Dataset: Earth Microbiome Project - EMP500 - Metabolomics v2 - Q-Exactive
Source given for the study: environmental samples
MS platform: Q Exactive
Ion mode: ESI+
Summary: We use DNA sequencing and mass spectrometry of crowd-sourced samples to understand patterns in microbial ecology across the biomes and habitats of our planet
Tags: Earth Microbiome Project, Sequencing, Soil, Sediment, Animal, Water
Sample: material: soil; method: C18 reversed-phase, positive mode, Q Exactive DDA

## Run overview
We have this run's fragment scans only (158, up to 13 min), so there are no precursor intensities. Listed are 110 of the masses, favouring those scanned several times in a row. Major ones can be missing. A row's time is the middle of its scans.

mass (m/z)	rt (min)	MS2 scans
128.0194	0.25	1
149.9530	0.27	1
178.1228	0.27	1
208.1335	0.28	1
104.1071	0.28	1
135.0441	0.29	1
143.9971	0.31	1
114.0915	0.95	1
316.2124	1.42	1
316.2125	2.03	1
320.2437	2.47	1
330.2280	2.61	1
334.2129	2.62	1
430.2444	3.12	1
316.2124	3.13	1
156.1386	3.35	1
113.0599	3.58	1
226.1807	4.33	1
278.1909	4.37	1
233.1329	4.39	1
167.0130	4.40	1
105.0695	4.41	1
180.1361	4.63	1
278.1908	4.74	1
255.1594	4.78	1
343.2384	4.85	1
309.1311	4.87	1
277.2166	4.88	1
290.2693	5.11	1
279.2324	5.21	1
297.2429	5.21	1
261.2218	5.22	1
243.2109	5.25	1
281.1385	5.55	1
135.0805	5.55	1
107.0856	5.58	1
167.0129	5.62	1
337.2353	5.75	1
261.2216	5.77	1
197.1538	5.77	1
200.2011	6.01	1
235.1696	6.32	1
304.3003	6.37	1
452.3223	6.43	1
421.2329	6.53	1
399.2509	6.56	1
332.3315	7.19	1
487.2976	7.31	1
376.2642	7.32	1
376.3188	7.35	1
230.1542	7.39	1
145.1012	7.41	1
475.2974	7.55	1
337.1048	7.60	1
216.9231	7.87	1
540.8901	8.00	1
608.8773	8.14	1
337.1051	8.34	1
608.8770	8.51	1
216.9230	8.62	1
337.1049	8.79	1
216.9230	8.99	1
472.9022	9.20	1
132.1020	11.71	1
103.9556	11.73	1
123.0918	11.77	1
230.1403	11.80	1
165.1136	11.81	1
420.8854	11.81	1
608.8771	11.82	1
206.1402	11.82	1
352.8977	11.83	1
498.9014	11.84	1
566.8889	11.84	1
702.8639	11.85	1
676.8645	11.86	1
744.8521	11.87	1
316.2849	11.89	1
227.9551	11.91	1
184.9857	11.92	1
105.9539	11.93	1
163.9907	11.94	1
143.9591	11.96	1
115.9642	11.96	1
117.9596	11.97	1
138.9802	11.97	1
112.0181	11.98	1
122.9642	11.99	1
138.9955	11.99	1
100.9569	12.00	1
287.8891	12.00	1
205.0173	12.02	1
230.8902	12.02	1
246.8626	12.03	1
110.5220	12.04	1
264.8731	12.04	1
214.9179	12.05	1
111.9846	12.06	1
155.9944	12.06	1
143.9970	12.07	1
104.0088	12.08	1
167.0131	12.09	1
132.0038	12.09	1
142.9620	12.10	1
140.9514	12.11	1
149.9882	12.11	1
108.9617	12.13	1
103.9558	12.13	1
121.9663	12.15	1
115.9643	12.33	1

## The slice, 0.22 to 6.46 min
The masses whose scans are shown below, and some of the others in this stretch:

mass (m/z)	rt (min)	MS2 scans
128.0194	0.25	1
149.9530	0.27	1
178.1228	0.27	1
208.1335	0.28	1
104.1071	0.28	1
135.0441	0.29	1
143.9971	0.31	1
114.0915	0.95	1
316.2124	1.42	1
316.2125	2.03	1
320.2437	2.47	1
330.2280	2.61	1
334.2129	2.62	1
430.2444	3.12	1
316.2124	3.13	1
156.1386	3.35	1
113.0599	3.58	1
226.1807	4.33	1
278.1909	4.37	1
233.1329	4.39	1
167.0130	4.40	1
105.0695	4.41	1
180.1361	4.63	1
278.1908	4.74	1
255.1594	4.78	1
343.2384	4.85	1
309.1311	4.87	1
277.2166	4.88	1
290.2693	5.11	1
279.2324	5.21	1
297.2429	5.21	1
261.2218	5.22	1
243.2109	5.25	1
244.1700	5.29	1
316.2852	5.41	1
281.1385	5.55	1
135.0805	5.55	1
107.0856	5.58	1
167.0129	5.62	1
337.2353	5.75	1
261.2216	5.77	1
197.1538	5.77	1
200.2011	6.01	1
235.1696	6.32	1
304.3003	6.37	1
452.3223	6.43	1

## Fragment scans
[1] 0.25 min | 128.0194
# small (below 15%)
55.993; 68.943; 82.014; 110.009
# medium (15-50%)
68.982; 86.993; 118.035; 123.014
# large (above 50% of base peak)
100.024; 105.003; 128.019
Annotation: Probably not a sample metabolite as such: magnesium adduct ion, MgC3H6NO3+. Estimated probability 0.73.

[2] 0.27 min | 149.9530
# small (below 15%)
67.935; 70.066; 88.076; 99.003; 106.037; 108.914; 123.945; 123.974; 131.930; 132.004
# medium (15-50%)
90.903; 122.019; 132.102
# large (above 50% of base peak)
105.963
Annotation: Likely inorganic or metal-containing ion. This scan alone may not settle the call. Estimated probability 0.78.

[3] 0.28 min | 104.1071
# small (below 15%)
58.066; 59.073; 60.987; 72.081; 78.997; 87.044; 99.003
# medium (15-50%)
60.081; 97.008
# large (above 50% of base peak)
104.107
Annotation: [M]+ of C5H14NO; probably Choline, C[N+](C)(C)CCO or a near isomer. Estimated probability 0.75. Class: Organonitrogen compounds.
Peak assignments: 58.066 C3H8N+ (C2H6O lost); 60.081 C3H10N+ (C2H4O lost); 104.107 precursor
Chance of each structure for C5H14NO [M]+: Choline, C[N+](C)(C)CCO 0.47; not listed 0.53

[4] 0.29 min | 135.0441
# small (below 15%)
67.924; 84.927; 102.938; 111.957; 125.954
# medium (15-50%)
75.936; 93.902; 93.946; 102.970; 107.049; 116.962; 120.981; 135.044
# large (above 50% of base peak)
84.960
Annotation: Ion formula probably C8H7O2+. Much of the strong signal is not assigned to this ion.

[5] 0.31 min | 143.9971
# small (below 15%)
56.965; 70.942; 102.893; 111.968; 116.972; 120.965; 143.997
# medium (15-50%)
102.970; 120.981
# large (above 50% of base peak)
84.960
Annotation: Probably not a sample metabolite as such: calcium adduct ion, CaC4H5N2Na+. Estimated probability 0.80.

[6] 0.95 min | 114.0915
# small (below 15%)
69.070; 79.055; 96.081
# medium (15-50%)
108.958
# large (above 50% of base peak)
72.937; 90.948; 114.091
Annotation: Ion formula probably C6H12NO+. Much of the strong signal is not assigned to this ion.

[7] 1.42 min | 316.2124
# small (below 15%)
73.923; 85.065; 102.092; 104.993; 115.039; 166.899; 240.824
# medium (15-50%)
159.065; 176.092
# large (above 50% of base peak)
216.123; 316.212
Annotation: Tentatively COC(=O)CCC(=O)OCCN1C(C)(C)CC(O)CC1(C)C (C16H29NO5, [M+H]+). Estimated probability 0.63.
Peak assignments: 85.065 C5H9O+; 102.092 C5H12NO+; 115.039 C5H7O3+; 159.065 C7H11O4+; 176.092 C7H14NO4+; 216.123 C10H18NO4+; 316.212 precursor
Chance of each structure for C16H29NO5 [M+H]+: COC(=O)CCC(=O)OCCN1C(C)(C)CC(O)CC1(C)C 0.63; C=C(CC(=O)OC)OOCCN1C(C)(C)CC(O)CC1(C)C 0.06; COC(=O)CCC(=O)OCCN1C(C)(C)CCC(O)C1(C)C 0.03; not listed 0.28

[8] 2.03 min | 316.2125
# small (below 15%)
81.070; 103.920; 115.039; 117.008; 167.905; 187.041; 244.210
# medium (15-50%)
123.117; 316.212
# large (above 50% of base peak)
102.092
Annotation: Ion C16H30NO5+, likely [M+H]+ of C16H29NO5; structure open. Estimated probability 0.89. Class: Fatty Acyls.
Peak assignments: 81.070 C6H9+; 102.092 C5H12NO+; 115.039 C5H7O3+; 123.117 C9H15+; 316.212 precursor
Chance of each structure for C16H29NO5 [M+H]+: COC(=O)CCC(=O)OCCN1C(C)(C)CC(O)CC1(C)C 0.11; CC1(C)CC(OC(=O)CCCC(=O)O)CC(C)(C)N1CCO (in silico) 0.03; COC(=O)CCC(=O)OC1CC(C)(C)N(CCO)C(C)(C)C1 (in silico) 0.03; not listed 0.83

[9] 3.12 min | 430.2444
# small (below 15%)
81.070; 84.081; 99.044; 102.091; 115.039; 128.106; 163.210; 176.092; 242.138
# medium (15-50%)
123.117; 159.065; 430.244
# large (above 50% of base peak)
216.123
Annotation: [M+H]+ of C21H35NO8, probably COC(=O)CCC(=O)OCCN1C(C)(C)CC(OC(=O)CCC(=O)OC)CC1(C)C. Estimated probability 0.78. Class: Carboxylic acids and derivatives.
Peak assignments: 81.070 C6H9+; 84.081 C5H10N+ tetrahydropyridinium (piperidine type); 99.044 C5H7O2+; 102.091 C5H12NO+; 115.039 C5H7O3+ (piece *C(=O)CCC(=O)OC); 123.117 C9H15+; 159.065 C7H11O4+ (piece *CCOC(=O)CCC(=O)OC); 216.123 C10H18NO4+; 430.244 precursor
Chance of each structure for C21H35NO8 [M+H]+: COC(=O)CCC(=O)OCCN1C(C)(C)CC(OC(=O)CCC(=O)OC)CC1(C)C 0.78; not listed 0.22

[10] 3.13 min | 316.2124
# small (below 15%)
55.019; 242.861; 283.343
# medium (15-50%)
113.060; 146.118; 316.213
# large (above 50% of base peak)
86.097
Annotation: Ion C16H30NO5+, likely [M+H]+ of C16H29NO5; structure open. This scan alone may not settle the call. Estimated probability 0.76.
Peak assignments: 55.019 C3H3O+; 86.097 C5H12N+; 113.060 C6H9O2+; 146.118 C7H16NO2+; 316.213 precursor
Chance of each structure for C16H29NO5 [M+H]+: CC(C)CC(NC(=O)CCCCCCCCC(=O)O)C(=O)O (in silico) 0.08; CCC(C)C(NC(=O)CCCCCCCCC(=O)O)C(=O)O (in silico) 0.04; not listed 0.88

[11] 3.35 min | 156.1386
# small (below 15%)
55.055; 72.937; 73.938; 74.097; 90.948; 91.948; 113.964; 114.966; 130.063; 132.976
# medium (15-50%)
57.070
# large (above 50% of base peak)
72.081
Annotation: Ion C9H18NO+, likely [M+H]+ of C9H17NO; structure open. Estimated probability 0.72.
Peak assignments: 55.055 C4H7+; 57.070 C4H9+ (C5H9NO lost); 72.081 C4H10N+ (C5H8O lost)

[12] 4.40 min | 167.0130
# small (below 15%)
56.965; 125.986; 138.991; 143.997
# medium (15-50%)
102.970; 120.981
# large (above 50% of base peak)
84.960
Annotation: Likely inorganic or metal-containing ion. Estimated probability 0.80.

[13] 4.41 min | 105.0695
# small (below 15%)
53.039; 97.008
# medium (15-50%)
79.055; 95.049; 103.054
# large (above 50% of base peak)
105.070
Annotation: Ion formula C8H9+; adduct and structure open.

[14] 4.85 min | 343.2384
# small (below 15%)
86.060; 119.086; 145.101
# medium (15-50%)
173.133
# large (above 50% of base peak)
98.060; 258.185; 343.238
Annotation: Candidate ion formulas, none certain: C21H31N2O2+ 0.86. If right, neutral C21H30N2O2, [M+H]+. If C21H31N2O2+: assigned ions: 258.185 C17H24NO+, 173.133 C13H17+, 145.101 C11H13+, 119.086 C9H11+, 98.060 C5H8NO+, 86.060 C4H8NO+.

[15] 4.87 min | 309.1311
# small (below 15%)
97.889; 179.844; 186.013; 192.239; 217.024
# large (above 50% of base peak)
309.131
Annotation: Ion formula probably C14H22NaO6+. Another ion of the same compound would help confirm this.

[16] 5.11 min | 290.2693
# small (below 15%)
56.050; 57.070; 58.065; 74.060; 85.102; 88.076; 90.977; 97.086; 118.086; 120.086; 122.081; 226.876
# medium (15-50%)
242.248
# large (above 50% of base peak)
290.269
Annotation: Ion C16H36NO3+, likely [M+H]+ of C16H35NO3; structure open. Estimated probability 0.89. Class: Organonitrogen compounds.
Peak assignments: 56.050 C3H6N+; 57.070 C4H9+; 58.065 C3H8N+; 74.060 C3H8NO+; 88.076 C4H10NO+; 118.086 C5H12NO2+; 122.081 C4H12NO3+; 242.248 C15H32NO+ (CH4O2 lost); 290.269 precursor
Chance of each structure for C16H35NO3 [M+H]+: N,N-bis(2-hydroxyethyl)dodecan-1-amine oxide, CCCCCCCCCCCC[N+]([O-])(CCO)CCO 0.49; not listed 0.51

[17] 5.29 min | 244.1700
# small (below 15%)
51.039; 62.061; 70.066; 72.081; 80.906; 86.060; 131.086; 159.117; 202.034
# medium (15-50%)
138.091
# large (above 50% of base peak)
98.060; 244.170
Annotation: Ion formula probably C16H22NO+. Estimated probability 0.88.
Peak assignments: 62.061 C2H8NO+; 70.066 C4H8N+; 86.060 C4H8NO+; 98.060 C5H8NO+; 131.086 C10H11+; 138.091 C8H12NO+; 159.117 C12H15+ (C4H7NO lost); 244.170 precursor

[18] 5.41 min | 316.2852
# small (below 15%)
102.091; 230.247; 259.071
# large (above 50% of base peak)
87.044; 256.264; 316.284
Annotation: [M+H]+ of C18H37NO3; a weak lead is 2-[dodecyl(2-hydroxyethyl)amino]ethyl acetate, CCCCCCCCCCCCN(CCO)CCOC(C)=O or something close to it. Estimated probability 0.51.
Peak assignments: 87.044 C4H7O2+; 102.091 C5H12NO+; 256.264 C16H34NO+ (C2H4O2 lost); 316.284 precursor
Chance of each structure for C18H37NO3 [M+H]+: 2-[dodecyl(2-hydroxyethyl)amino]ethyl acetate, CCCCCCCCCCCCN(CCO)CCOC(C)=O 0.35; not listed 0.65

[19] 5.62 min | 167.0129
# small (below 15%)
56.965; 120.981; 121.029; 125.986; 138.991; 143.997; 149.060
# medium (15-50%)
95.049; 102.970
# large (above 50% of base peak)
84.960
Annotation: Likely inorganic or metal-containing ion. Estimated probability 0.80.

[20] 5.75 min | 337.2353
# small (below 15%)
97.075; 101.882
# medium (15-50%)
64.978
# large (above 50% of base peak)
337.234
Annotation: Ion formula C18H34NaO4+; adduct and structure open. This scan alone may not settle the call.

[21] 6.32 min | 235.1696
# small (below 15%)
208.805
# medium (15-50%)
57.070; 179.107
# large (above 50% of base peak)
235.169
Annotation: [M+H]+ of C15H22O2; probably 3,5-Ditert-butyl-4-hydroxybenzaldehyde, CC(C)(C)c1cc(C=O)cc(C(C)(C)C)c1O or a near isomer. Estimated probability 0.84.
Peak assignments: 57.070 C4H9+; 179.107 C11H15O2+ (C4H8 lost); 235.169 precursor
Chance of each structure for C15H22O2 [M+H]+: 3,5-Ditert-butyl-4-hydroxybenzaldehyde, CC(C)(C)c1cc(C=O)cc(C(C)(C)C)c1O 0.48; 3,5-Di-tert-butylsalicylaldehyde, CC(C)(C)c1cc(C=O)c(O)c(C(C)(C)C)c1 0.11; [2,6-di(butan-2-yl)phenyl] formate, CCC(C)c1cccc(C(C)CC)c1OC=O 0.04; not listed 0.37

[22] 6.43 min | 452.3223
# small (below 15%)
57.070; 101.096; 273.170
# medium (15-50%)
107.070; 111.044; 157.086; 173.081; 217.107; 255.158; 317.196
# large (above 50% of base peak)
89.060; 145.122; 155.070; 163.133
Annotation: [M+NH4]+ of C22H42O8, probably Bis[2-(2-butoxyethoxy)ethyl] hexandioate, CCCCOCCOCCOC(=O)CCCCC(=O)OCCOCCOCCCC. Estimated probability 0.71.
Peak assignments: 57.070 C4H9+ (piece *CCCC); 89.060 C4H9O2+; 101.096 C6H13O+ (piece *CCOCCCC); 107.070 C4H11O3+; 111.044 C6H7O2+; 145.122 C8H17O2+ (piece *CCOCCOCCCC); 155.070 C8H11O3+; 157.086 C8H13O3+; 163.133 C8H19O3+ (piece *OCCOCCOCCCC); 173.081 C8H13O4+; 217.107 C10H17O5+
Chance of each structure for C22H42O8 [M+NH4]+: Bis[2-(2-butoxyethoxy)ethyl] hexandioate, CCCCOCCOCCOC(=O)CCCCC(=O)OCCOCCOCCCC 0.71; bis[2-(2-butoxyethoxy)ethyl] 2-propylpropanedioate, CCCCOCCOCCOC(=O)C(CCC)C(=O)OCCOCCOCCCC 0.03; not listed 0.26

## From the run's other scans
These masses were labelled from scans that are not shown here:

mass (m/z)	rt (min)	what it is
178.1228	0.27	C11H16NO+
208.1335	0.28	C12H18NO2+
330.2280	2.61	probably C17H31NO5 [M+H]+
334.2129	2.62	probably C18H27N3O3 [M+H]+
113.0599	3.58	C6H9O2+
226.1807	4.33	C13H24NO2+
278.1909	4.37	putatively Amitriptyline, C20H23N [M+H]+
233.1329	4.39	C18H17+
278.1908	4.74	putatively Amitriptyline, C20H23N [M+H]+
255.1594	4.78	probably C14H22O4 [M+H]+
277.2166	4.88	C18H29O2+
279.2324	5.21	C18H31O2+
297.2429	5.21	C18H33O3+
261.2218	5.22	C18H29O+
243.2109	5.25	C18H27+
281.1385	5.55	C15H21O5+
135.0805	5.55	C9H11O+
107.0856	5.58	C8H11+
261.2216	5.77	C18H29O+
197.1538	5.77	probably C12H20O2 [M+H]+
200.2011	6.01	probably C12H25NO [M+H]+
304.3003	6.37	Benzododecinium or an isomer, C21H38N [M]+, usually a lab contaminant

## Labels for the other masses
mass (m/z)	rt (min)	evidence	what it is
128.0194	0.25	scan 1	probably a magnesium adduct ion
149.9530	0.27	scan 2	probably an inorganic or metal-containing ion
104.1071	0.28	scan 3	likely Choline or an isomer, C5H14NO [M]+
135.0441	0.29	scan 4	tentatively C8H7O2+ (the spectrum may be mixed)
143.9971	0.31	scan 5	probably a calcium adduct ion
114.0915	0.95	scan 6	tentatively C6H12NO+ (the spectrum may be mixed)
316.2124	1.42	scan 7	tentatively COC(=O)CCC(=O)OCCN1C(C)(C)CC(O)CC1(C)C, C16H29NO5 [M+H]+, usually a lab contaminant
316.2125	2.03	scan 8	probably C16H29NO5 [M+H]+
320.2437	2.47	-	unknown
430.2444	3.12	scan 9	likely COC(=O)CCC(=O)OCCN1C(C)(C)CC(OC(=O)CCC(=O)OC)CC1(C)C, C21H35NO8 [M+H]+, usually a lab contaminant
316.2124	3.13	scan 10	probably C16H29NO5 [M+H]+
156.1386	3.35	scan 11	probably C9H17NO [M+H]+
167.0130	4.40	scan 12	probably an inorganic or metal-containing ion
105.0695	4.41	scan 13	probably C8H9+
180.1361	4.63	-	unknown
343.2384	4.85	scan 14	unknown
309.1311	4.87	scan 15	tentatively C14H22NaO6+
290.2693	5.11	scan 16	probably C16H35NO3 [M+H]+
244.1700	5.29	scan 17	tentatively C16H22NO+
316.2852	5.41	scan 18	tentatively 2-[dodecyl(2-hydroxyethyl)amino]ethyl acetate or an isomer, C18H37NO3 [M+H]+, usually a lab contaminant
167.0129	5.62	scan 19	probably an inorganic or metal-containing ion
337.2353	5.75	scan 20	probably C18H34NaO4+
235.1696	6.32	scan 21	likely 3,5-Ditert-butyl-4-hydroxybenzaldehyde or an isomer, C15H22O2 [M+H]+, usually a lab contaminant
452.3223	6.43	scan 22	likely Bis[2-(2-butoxyethoxy)ethyl] hexandioate, C22H42O8 [M+NH4]+, usually a lab contaminant